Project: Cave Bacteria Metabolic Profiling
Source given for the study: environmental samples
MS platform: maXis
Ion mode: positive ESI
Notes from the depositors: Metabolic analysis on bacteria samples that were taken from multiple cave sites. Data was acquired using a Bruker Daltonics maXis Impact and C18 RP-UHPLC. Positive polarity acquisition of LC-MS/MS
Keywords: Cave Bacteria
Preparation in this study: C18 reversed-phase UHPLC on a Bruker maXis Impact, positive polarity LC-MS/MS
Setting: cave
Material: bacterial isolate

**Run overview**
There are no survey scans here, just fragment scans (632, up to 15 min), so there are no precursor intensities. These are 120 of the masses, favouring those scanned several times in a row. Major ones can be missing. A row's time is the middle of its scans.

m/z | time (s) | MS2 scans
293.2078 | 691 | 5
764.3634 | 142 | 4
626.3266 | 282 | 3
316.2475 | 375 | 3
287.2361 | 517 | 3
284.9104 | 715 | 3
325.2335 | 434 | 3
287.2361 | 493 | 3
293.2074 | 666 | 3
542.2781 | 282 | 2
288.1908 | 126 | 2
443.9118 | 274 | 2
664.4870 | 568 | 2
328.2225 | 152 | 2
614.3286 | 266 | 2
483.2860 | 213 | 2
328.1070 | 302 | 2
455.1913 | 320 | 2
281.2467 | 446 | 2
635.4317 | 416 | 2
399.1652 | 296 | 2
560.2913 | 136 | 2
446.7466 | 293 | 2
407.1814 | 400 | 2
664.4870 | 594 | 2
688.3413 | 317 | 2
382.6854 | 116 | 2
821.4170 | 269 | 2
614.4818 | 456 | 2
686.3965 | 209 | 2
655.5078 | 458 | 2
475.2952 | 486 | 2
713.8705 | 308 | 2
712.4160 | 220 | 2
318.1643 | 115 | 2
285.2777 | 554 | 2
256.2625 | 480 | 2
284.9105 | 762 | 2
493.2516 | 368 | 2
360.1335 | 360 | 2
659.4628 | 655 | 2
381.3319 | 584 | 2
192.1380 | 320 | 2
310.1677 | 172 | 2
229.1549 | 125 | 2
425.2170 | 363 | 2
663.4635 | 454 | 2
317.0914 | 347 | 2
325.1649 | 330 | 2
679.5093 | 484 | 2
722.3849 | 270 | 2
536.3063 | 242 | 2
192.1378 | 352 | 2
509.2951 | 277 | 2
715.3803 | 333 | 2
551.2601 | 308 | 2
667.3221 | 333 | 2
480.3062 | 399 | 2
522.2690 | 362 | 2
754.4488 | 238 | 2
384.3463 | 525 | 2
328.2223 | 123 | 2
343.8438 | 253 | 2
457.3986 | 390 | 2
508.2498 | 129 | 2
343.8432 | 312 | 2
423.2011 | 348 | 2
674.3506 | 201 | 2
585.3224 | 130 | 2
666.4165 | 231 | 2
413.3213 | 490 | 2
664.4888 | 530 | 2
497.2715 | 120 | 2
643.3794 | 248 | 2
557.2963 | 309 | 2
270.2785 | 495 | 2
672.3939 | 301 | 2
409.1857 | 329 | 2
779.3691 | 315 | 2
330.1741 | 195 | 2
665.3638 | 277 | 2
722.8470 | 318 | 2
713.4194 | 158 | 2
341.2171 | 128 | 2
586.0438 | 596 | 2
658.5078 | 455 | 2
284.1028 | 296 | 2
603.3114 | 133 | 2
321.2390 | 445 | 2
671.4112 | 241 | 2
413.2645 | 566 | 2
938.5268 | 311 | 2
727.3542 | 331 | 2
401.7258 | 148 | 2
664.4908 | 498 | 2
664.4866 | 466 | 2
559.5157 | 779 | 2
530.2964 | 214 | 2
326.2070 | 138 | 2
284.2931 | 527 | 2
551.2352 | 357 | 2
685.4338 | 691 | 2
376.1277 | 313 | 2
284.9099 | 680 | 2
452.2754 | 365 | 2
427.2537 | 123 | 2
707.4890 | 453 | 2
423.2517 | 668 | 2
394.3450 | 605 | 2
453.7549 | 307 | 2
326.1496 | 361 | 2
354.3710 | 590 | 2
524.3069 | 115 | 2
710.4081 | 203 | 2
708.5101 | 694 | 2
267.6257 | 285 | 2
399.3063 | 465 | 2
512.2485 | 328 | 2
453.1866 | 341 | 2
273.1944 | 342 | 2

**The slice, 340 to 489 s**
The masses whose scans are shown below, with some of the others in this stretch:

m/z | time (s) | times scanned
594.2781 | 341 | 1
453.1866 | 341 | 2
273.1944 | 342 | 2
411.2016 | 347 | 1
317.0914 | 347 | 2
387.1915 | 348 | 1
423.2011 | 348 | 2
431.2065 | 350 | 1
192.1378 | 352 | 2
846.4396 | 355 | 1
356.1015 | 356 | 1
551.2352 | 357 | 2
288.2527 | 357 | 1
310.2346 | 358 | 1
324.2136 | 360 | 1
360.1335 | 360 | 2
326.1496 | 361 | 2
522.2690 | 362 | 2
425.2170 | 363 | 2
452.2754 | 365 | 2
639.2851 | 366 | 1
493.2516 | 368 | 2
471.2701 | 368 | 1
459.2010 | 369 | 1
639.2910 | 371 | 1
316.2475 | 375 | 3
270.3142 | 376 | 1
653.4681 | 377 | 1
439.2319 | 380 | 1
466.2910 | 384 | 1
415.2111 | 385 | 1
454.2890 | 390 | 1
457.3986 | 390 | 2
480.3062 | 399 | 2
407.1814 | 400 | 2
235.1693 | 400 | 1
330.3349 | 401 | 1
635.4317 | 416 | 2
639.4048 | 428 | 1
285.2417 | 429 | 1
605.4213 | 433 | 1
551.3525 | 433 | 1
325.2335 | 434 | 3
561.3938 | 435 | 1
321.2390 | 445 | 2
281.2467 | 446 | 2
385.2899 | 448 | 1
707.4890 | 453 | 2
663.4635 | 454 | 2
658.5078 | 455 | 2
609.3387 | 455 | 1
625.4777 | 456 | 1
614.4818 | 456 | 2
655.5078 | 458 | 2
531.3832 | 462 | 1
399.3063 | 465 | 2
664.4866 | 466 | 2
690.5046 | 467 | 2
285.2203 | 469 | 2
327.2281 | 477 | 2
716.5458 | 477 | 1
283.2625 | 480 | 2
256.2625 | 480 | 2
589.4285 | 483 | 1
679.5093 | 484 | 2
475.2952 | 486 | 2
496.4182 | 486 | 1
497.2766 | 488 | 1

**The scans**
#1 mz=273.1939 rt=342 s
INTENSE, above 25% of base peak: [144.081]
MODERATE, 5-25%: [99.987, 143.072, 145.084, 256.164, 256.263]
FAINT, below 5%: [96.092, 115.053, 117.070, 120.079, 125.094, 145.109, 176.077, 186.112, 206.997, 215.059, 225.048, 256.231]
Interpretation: C17H25N2O+; most likely C17H24N2O as [M+H]+. No structure assigned. Confidence 0.84.
Structure candidates for C17H24N2O [M+H]+, most likely first:
- C7:0 Tryptamine, CCCCCCC(=O)NCCc1c[nH]c2ccccc12 (in silico): 0.11
- CC(C)(C)CCC(=O)NCCc1c[nH]c2ccccc12 (in silico): 0.03
- none of these: 0.86
Fragment ions:
- 144.081 = C10H10N+
- 117.070 = C9H9+
- 115.053 = C9H7+

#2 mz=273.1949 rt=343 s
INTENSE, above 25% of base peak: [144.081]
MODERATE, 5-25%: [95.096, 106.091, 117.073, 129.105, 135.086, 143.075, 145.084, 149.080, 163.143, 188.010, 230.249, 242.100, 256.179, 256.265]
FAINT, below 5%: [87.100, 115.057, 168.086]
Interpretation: C17H25N2O+; most likely C17H24N2O as [M+H]+. No structure assigned. Confidence 0.87. Likely class: Indoles and derivatives.
Structure candidates for C17H24N2O [M+H]+, most likely first:
- C7:0 Tryptamine, CCCCCCC(=O)NCCc1c[nH]c2ccccc12 (in silico): 0.10
- CC(C)(C)CCC(=O)NCCc1c[nH]c2ccccc12 (in silico): 0.04
- N-[2-(1H-indol-3-yl)ethyl]-2,4-dimethylpentanamide, CC(C)CC(C)C(=O)NCCc1c[nH]c2ccccc12: 0.03
- none of these: 0.83
Fragment ions:
- 144.081 = C10H10N+

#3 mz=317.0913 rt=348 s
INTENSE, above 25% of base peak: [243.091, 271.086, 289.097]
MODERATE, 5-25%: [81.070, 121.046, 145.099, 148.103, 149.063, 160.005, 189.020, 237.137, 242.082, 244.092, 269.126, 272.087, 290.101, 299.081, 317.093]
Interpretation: Tentative composition C19H13N2O3+. Confidence 0.54.
Fragment ions:
- 317.093 = C19H13N2O3+ precursor
- 299.081 = C19H11N2O2+ loss of H2O
- 289.097 = C18H13N2O2+ loss of CO
- 271.086 = C18H11N2O+ loss of CH2O2
- 243.091 = C17H11N2+ loss of C2H2O3

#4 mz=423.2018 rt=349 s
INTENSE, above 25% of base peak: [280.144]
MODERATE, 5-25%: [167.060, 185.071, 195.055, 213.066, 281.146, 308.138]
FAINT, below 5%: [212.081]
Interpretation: Tentatively CC(C)CC(NC(=O)c1cc2c(cn1)[nH]c1ccccc12)C(=O)N1CCCC1C(=O)O or a related isomer (C23H26N4O4, [M+H]+). Confidence 0.67. Likely class: Carboxylic acids and derivatives.
Fragment ions:
- 308.138 = C18H18N3O2+
- 280.144 = C17H18N3O+
- 213.066 = C12H9N2O2+
- 195.055 = C12H7N2O+
- 185.071 = C11H9N2O+
- 167.060 = C11H7N2+

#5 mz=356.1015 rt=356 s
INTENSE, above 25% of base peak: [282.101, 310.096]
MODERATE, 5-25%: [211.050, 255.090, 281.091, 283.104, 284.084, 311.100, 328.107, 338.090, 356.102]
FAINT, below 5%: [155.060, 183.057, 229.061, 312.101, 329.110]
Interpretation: C21H14N3O3+; most likely C21H13N3O3 as [M+H]+. No structure assigned. Confidence 0.99.
Structure candidates for C21H13N3O3 [M+H]+, most likely first:
- Pityriacitrin B, O=C(O)c1cc2c([nH]c3ccccc32)c(C(=O)c2c[nH]c3ccccc23)n1: 0.43
- O=C(O)c1cc2c([nH]c3ccccc32)c(=O)c(-c2c[nH]c3ccccc23)n1: 0.10
- none of these: 0.47
Fragment ions:
- 356.102 = C21H14N3O3+ precursor
- 338.090 = C21H12N3O2+ loss of H2O
- 328.107 = C20H14N3O2+ loss of CO
- 310.096 = C20H12N3O+ loss of CH2O2
- 284.084 = C18H10N3O+ loss of C3H4O2
- 282.101 = C19H12N3+ loss of C2H2O3
- 211.050 = C12H7N2O2+
- 183.057 = C11H7N2O+
- 155.060 = C10H7N2+

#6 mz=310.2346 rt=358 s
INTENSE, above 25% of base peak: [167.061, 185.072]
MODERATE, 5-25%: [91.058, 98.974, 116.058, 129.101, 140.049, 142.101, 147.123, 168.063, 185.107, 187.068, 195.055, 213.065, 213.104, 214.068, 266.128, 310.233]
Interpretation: Tentative composition C16H33NNaO3+. This ion alone may not settle the call. Much of the strong signal is not assigned to this ion.

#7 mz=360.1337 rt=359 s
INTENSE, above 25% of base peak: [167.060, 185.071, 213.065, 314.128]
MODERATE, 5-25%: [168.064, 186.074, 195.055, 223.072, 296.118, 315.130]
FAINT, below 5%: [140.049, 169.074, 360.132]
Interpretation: [M+H]+ of C21H17N3O3, probably O=C(NC(Cc1ccccc1)C(=O)O)c1nccc2c1[nH]c1ccccc12. Confidence 0.73. Likely class: Carboxylic acids and derivatives.
Structure candidates for C21H17N3O3 [M+H]+, most likely first:
- O=C(NC(Cc1ccccc1)C(=O)O)c1nccc2c1[nH]c1ccccc12: 0.73
- O=C(NC(Cc1ccccc1)C(=O)O)c1cc2c(cn1)[nH]c1ccccc12: 0.06
- none of these: 0.21
Fragment ions:
- 360.132 = C21H18N3O3+ precursor
- 314.128 = C20H16N3O+ loss of CH2O2
- 296.118 = C20H14N3+ loss of CH2O2 + H2O
- 213.065 = C12H9N2O2+
- 195.055 = C12H7N2O+ (*C(=O)c1nccc2c1[nH]c1ccccc12)
- 185.071 = C11H9N2O+
- 167.060 = C11H7N2+ (*c1nccc2c1[nH]c1ccccc12)
- 140.049 = C10H6N+

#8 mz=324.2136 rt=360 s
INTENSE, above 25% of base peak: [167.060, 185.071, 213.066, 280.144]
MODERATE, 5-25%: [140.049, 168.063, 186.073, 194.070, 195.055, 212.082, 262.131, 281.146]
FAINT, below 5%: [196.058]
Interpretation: Tentative composition C16H31NNaO4+. This ion alone may not settle the call. Much of the strong signal is not assigned to this ion.

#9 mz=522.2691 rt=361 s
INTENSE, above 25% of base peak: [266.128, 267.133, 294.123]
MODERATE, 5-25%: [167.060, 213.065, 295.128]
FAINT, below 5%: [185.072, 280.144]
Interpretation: C28H36N5O5+; most likely C28H35N5O5 as [M+H]+. No structure assigned. Confidence 0.72.
Fragment ions:
- 213.065 = C12H9N2O2+
- 167.060 = C11H7N2+

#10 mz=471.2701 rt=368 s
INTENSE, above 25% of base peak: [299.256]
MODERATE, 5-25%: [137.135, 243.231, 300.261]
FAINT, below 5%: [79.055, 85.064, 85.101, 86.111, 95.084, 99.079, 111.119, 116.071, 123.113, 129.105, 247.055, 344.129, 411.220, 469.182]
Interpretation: Likely the lipid LPG 15:0 (C21H43O9P, [M+H]+). Confidence 0.74.
Fragment ions:
- 299.256 = C18H35O3+
- 243.231 = C15H31O2+
- 95.084 = C7H11+

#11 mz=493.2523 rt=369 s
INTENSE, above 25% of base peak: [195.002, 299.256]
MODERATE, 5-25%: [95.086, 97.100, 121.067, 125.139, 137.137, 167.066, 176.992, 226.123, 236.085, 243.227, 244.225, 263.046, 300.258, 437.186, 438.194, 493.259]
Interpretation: Appears at about the same time as scan 10, and the two masses fit one molecule, C21H43O9P, as [M+H]+ there and [M+Na]+ here. A weak lead: LPG 15:0, C21H43O9P, [M+Na]+. This ion alone may not settle the call. Confidence 0.69.
Fragment ions:
- 493.259 = C21H43NaO9P+ precursor
- 299.256 = C18H35O3+
- 176.992 = C3H7NaO5P+
- 167.066 = C7H12NaO3+
- 97.100 = C7H13+
- 95.086 = C7H11+

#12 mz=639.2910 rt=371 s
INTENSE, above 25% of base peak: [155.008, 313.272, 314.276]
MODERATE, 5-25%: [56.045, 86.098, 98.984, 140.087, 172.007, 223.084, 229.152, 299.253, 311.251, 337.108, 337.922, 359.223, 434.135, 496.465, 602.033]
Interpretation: By mass alone: 86.098 C5H12N+. No confident formula. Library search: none.

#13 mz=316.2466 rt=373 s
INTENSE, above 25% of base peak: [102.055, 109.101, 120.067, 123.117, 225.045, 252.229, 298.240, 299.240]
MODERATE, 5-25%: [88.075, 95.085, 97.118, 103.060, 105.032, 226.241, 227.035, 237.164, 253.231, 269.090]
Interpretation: The ion is C17H34NO4+.

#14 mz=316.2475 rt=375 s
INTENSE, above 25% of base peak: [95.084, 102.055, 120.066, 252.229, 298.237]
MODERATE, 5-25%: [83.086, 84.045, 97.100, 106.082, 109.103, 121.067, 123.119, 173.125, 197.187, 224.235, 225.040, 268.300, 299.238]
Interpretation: Tentative composition C17H34NO4+. A better scan would help confirm this. Confidence 0.89.
Fragment ions:
- 298.237 = C17H32NO3+ loss of H2O
- 120.066 = C4H10NO3+
- 109.103 = C8H13+
- 102.055 = C4H8NO2+
- 97.100 = C7H13+
- 84.045 = C4H6NO+
- 83.086 = C6H11+

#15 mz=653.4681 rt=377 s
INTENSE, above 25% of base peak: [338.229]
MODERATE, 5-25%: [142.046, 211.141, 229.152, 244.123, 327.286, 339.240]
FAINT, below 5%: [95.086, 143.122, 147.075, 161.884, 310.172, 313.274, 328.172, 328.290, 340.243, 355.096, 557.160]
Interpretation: C34H66N2NaO8+; most likely C17H33NO4 as [2M+Na]+. No structure assigned. Confidence 0.92. Likely class: Carboxylic acids and derivatives. This ion alone may not settle the call.
Fragment ions:
- 327.286 = C20H39O3+
- 313.274 = C19H37O3+
- 229.152 = C9H22N2NaO3+
- 211.141 = C9H20N2NaO2+
- 142.046 = C4H9NNaO3+
- 95.086 = C7H11+

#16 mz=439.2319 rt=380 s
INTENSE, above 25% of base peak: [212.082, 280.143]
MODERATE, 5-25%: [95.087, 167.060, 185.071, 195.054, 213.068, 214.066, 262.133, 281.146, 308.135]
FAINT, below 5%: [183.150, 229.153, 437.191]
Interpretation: C24H31N4O4+; most likely C24H30N4O4 as [M+H]+. No structure assigned. Confidence 0.96. Likely class: Carboxylic acids and derivatives.
Fragment ions:
- 280.143 = C17H18N3O+
- 262.133 = C17H16N3+
- 229.153 = C11H21N2O3+
- 212.082 = C12H10N3O+
- 195.054 = C12H7N2O+
- 185.071 = C11H9N2O+
- 167.060 = C11H7N2+
- 95.087 = C7H11+

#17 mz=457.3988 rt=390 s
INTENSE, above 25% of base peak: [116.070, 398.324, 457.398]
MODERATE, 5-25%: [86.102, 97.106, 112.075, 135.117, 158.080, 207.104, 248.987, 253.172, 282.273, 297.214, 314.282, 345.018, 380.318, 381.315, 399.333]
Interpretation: Neutral losses: C3H9N to 398.324. By mass alone: 116.070 C5H10NO2+. Tentative formulas, best first: C26H53N2O4+, score 0.13. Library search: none.

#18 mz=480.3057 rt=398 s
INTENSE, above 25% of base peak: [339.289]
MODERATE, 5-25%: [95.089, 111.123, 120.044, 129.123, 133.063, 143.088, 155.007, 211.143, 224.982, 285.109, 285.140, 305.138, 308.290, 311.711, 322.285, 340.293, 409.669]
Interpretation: LPE 18:1, C23H46NO7P, [M+H]+; lysophosphatidylethanolamine by its class-specific fragments.
Fragment ions:
- 339.289 = C21H39O3+
- 285.109 = C10H22O7P+
- 120.044 = C7H6NO+

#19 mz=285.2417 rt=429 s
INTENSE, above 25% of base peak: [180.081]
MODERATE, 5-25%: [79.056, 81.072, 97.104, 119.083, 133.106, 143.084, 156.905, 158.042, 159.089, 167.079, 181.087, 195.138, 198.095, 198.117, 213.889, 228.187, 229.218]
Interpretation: By mass alone: 81.072 C6H9+, 79.056 C6H7+. No confident formula. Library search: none.

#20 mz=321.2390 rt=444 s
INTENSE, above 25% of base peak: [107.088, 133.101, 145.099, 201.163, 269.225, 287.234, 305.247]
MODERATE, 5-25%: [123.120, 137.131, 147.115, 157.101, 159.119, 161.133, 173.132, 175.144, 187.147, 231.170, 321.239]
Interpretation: Tentative composition C20H33O3+. A better scan would help confirm this. Confidence 0.75.
Fragment ions:
- 321.239 = C20H33O3+ precursor
- 201.163 = C15H21+
- 187.147 = C14H19+
- 173.132 = C13H17+
- 161.133 = C12H17+
- 159.119 = C12H15+
- 157.101 = C12H13+
- 147.115 = C11H15+
- 137.131 = C10H17+
- 133.101 = C10H13+
- 107.088 = C8H11+

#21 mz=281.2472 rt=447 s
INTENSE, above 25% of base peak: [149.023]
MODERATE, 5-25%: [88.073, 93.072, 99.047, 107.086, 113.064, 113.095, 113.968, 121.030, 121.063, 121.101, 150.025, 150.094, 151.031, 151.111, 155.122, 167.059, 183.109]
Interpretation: Tentative composition C18H33O2+. Much of the strong signal is not assigned to this ion.

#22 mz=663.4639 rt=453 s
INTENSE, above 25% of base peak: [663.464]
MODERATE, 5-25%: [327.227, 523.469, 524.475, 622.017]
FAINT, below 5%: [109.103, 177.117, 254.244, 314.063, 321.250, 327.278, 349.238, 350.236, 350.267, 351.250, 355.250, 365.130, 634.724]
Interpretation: Tentative composition C33H68NaO11+. This ion alone may not settle the call. Confidence 0.73.
Fragment ions:
- 663.464 = C33H68NaO11+ precursor
- 523.469 = C31H64NaO4+
- 355.250 = C20H35O5+
- 109.103 = C8H13+

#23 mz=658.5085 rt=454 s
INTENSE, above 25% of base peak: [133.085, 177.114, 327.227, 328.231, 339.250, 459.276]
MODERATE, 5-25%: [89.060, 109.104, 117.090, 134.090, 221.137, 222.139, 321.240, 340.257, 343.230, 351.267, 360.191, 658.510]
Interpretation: Tentative composition C33H72NO11+. A better scan would help confirm this. Confidence 0.73.
Fragment ions:
- 658.510 = C33H72NO11+ precursor
- 459.276 = C20H43O11+
- 351.267 = C25H35O+
- 339.250 = C20H35O4+
- 321.240 = C20H33O3+
- 221.137 = C10H21O5+
- 177.114 = C8H17O4+
- 133.085 = C6H13O3+
- 117.090 = C6H13O2+
- 89.060 = C4H9O2+

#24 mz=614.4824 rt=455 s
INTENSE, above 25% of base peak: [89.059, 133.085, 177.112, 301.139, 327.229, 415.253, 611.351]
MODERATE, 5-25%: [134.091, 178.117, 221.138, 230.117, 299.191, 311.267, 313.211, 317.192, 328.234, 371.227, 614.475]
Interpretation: Tentative composition C31H68NO10+. A better scan would help confirm this. Confidence 0.73.
Fragment ions:
- 415.253 = C18H39O10+
- 371.227 = C16H35O9+
- 327.229 = C22H31O2+
- 230.117 = C14H16NO2+
- 221.138 = C10H21O5+
- 177.112 = C8H17O4+
- 133.085 = C6H13O3+
- 89.059 = C4H9O2+

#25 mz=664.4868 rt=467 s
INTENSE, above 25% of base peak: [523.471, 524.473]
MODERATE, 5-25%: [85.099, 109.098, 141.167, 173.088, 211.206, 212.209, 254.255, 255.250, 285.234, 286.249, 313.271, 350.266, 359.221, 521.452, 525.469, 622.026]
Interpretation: C35H71NO8P+; most likely C35H70NO8P as [M+H]+. No structure assigned. Confidence 0.76.
Fragment ions:
- 523.471 = C33H63O4+
- 313.271 = C19H37O3+
- 211.206 = C14H27O+

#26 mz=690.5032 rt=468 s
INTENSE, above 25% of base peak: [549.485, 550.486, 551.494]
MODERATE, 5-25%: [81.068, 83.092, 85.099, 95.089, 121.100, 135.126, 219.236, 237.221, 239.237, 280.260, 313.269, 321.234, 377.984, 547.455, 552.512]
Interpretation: Level 3: PE 32:1 | C37H72NO8P | [M+H]+. Only the total of carbons and double bonds is known.
Fragment ions:
- 549.485 = C35H65O4+
- 239.237 = C16H31O+
- 237.221 = C16H29O+
- 121.100 = C9H13+
- 81.068 = C6H9+

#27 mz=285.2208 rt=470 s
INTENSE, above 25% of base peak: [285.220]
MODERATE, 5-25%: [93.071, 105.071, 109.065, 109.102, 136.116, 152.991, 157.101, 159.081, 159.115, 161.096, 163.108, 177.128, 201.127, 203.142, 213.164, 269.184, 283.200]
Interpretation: Tentative composition C20H29O+.

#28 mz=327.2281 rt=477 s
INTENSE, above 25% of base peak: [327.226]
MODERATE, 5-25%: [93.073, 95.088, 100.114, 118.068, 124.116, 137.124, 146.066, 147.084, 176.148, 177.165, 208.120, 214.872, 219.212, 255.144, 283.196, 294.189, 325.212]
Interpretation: The ion is C20H32NaO2+. This ion alone may not settle the call.

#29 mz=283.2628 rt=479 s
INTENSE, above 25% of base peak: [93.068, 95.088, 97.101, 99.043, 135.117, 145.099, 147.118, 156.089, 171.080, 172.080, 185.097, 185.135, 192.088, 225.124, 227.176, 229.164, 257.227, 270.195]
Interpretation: Tentative composition C18H35O2+. A better scan would help confirm this. Much of the strong signal is not assigned to this ion.

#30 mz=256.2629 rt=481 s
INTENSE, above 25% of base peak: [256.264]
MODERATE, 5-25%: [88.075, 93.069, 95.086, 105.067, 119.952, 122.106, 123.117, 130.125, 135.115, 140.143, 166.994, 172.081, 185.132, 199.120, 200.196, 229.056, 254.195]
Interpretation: Tentative composition C16H34NO+. A better scan would help confirm this.

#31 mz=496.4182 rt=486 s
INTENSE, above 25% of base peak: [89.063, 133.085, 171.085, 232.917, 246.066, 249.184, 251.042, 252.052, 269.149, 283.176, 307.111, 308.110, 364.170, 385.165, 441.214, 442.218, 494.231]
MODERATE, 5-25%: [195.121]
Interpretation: Tentative composition C26H58NO7+. Much of the strong signal is not assigned to this ion.

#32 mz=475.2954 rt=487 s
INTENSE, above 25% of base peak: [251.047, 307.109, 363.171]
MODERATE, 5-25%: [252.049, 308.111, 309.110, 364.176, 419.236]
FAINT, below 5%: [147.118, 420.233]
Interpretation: Tentatively bis(2,4-ditert-butylphenyl) hydrogen phosphate, CC(C)(C)c1ccc(OP(=O)(O)Oc2ccc(C(C)(C)C)cc2C(C)(C)C)c(C(C)(C)C)c1 (C28H43O4P, [M+H]+). Confidence 0.55. Likely class: Organic phosphoric acids and derivatives.
Structure candidates for C28H43O4P [M+H]+, most likely first:
- bis(2,4-ditert-butylphenyl) hydrogen phosphate, CC(C)(C)c1ccc(OP(=O)(O)Oc2ccc(C(C)(C)C)cc2C(C)(C)C)c(C(C)(C)C)c1: 0.55
- none of these: 0.45
Fragment ions:
- 419.236 = C24H36O4P+ loss of C4H8
- 363.171 = C20H28O4P+
- 307.109 = C16H20O4P+

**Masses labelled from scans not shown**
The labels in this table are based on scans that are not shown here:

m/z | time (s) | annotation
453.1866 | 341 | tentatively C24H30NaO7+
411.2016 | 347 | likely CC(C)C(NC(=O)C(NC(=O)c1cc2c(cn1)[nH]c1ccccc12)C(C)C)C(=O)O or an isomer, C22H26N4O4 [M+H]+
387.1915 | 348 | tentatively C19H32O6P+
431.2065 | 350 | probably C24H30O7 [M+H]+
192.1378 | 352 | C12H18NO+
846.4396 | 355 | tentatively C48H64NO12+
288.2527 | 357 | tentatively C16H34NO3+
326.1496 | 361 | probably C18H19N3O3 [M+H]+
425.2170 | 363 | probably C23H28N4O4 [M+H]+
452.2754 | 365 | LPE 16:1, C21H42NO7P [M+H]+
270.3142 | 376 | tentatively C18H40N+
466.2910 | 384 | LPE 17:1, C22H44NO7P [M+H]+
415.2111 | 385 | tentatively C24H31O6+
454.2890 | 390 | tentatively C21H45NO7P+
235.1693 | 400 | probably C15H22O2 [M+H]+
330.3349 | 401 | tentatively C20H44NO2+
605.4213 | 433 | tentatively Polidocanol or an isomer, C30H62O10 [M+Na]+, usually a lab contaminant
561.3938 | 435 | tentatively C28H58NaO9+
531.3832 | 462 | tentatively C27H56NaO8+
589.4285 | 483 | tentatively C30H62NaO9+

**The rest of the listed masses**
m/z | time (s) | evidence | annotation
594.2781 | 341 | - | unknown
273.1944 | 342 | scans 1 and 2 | probably C17H24N2O [M+H]+
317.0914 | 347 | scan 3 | tentatively C19H13N2O3+
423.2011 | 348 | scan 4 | tentatively CC(C)CC(NC(=O)c1cc2c(cn1)[nH]c1ccccc12)C(=O)N1CCCC1C(=O)O or an isomer, C23H26N4O4 [M+H]+
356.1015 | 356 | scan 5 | probably C21H13N3O3 [M+H]+
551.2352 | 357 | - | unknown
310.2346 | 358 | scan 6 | tentatively C16H33NNaO3+ (the spectrum may be mixed)
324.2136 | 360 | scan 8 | tentatively C16H31NNaO4+ (the spectrum may be mixed)
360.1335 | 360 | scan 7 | likely O=C(NC(Cc1ccccc1)C(=O)O)c1nccc2c1[nH]c1ccccc12, C21H17N3O3 [M+H]+
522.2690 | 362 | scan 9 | probably C28H35N5O5 [M+H]+
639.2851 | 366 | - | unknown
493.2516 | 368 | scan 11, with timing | probably [M+Na]+ of the molecule that gives 471.2701 (likely LPG 15:0)
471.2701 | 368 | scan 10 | likely LPG 15:0, C21H43O9P [M+H]+
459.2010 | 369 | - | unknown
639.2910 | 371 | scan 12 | unknown
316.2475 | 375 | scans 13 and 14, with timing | probably [M+H]+ of the molecule that gives 653.4681 (C17H33NO4)
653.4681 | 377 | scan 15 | probably C17H33NO4 [2M+Na]+
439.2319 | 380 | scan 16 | probably C24H30N4O4 [M+H]+
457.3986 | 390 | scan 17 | unknown
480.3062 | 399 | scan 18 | LPE 18:1, C23H46NO7P [M+H]+
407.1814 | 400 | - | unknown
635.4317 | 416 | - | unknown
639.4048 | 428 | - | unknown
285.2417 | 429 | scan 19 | unknown
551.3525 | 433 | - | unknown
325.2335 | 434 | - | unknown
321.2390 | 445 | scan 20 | tentatively C20H33O3+
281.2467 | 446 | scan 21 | tentatively C18H33O2+ (the spectrum may be mixed)
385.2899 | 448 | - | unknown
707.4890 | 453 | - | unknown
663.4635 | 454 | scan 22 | tentatively C33H68NaO11+
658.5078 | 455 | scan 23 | tentatively C33H72NO11+
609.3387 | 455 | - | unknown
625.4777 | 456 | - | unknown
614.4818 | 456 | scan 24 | tentatively C31H68NO10+
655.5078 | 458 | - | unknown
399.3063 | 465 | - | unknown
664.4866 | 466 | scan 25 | probably C35H70NO8P [M+H]+
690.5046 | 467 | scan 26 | PE 32:1, C37H72NO8P [M+H]+
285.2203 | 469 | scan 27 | tentatively C20H29O+
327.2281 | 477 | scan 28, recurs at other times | probably C20H32NaO2+ (perhaps background, or a peak's tail)
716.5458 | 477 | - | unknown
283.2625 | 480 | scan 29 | tentatively C18H35O2+ (the spectrum may be mixed)
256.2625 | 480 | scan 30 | tentatively C16H34NO+
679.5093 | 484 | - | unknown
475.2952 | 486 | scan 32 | tentatively bis(2,4-ditert-butylphenyl) hydrogen phosphate, C28H43O4P [M+H]+, usually a lab contaminant
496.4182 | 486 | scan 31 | tentatively C26H58NO7+ (the spectrum may be mixed)
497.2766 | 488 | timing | probably [M+Na]+ of the molecule that gives 475.2952 (C28H43O4P), usually a lab contaminant

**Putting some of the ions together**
- At 368 s, 2 masses probably come from one molecule, likely LPG 15:0 (C21H43O9P): 471.2701 [M+H]+ and 493.2516 [M+Na]+.
- At 377 s, 2 masses probably come from one molecule, C17H33NO4: 653.4681 [2M+Na]+ and 316.2475 [M+H]+.
- At 486 s, 2 masses probably come from one molecule, tentatively bis(2,4-ditert-butylphenyl) hydrogen phosphate (C28H43O4P), usually a lab contaminant: 475.2952 [M+H]+ and 497.2766 [M+Na]+.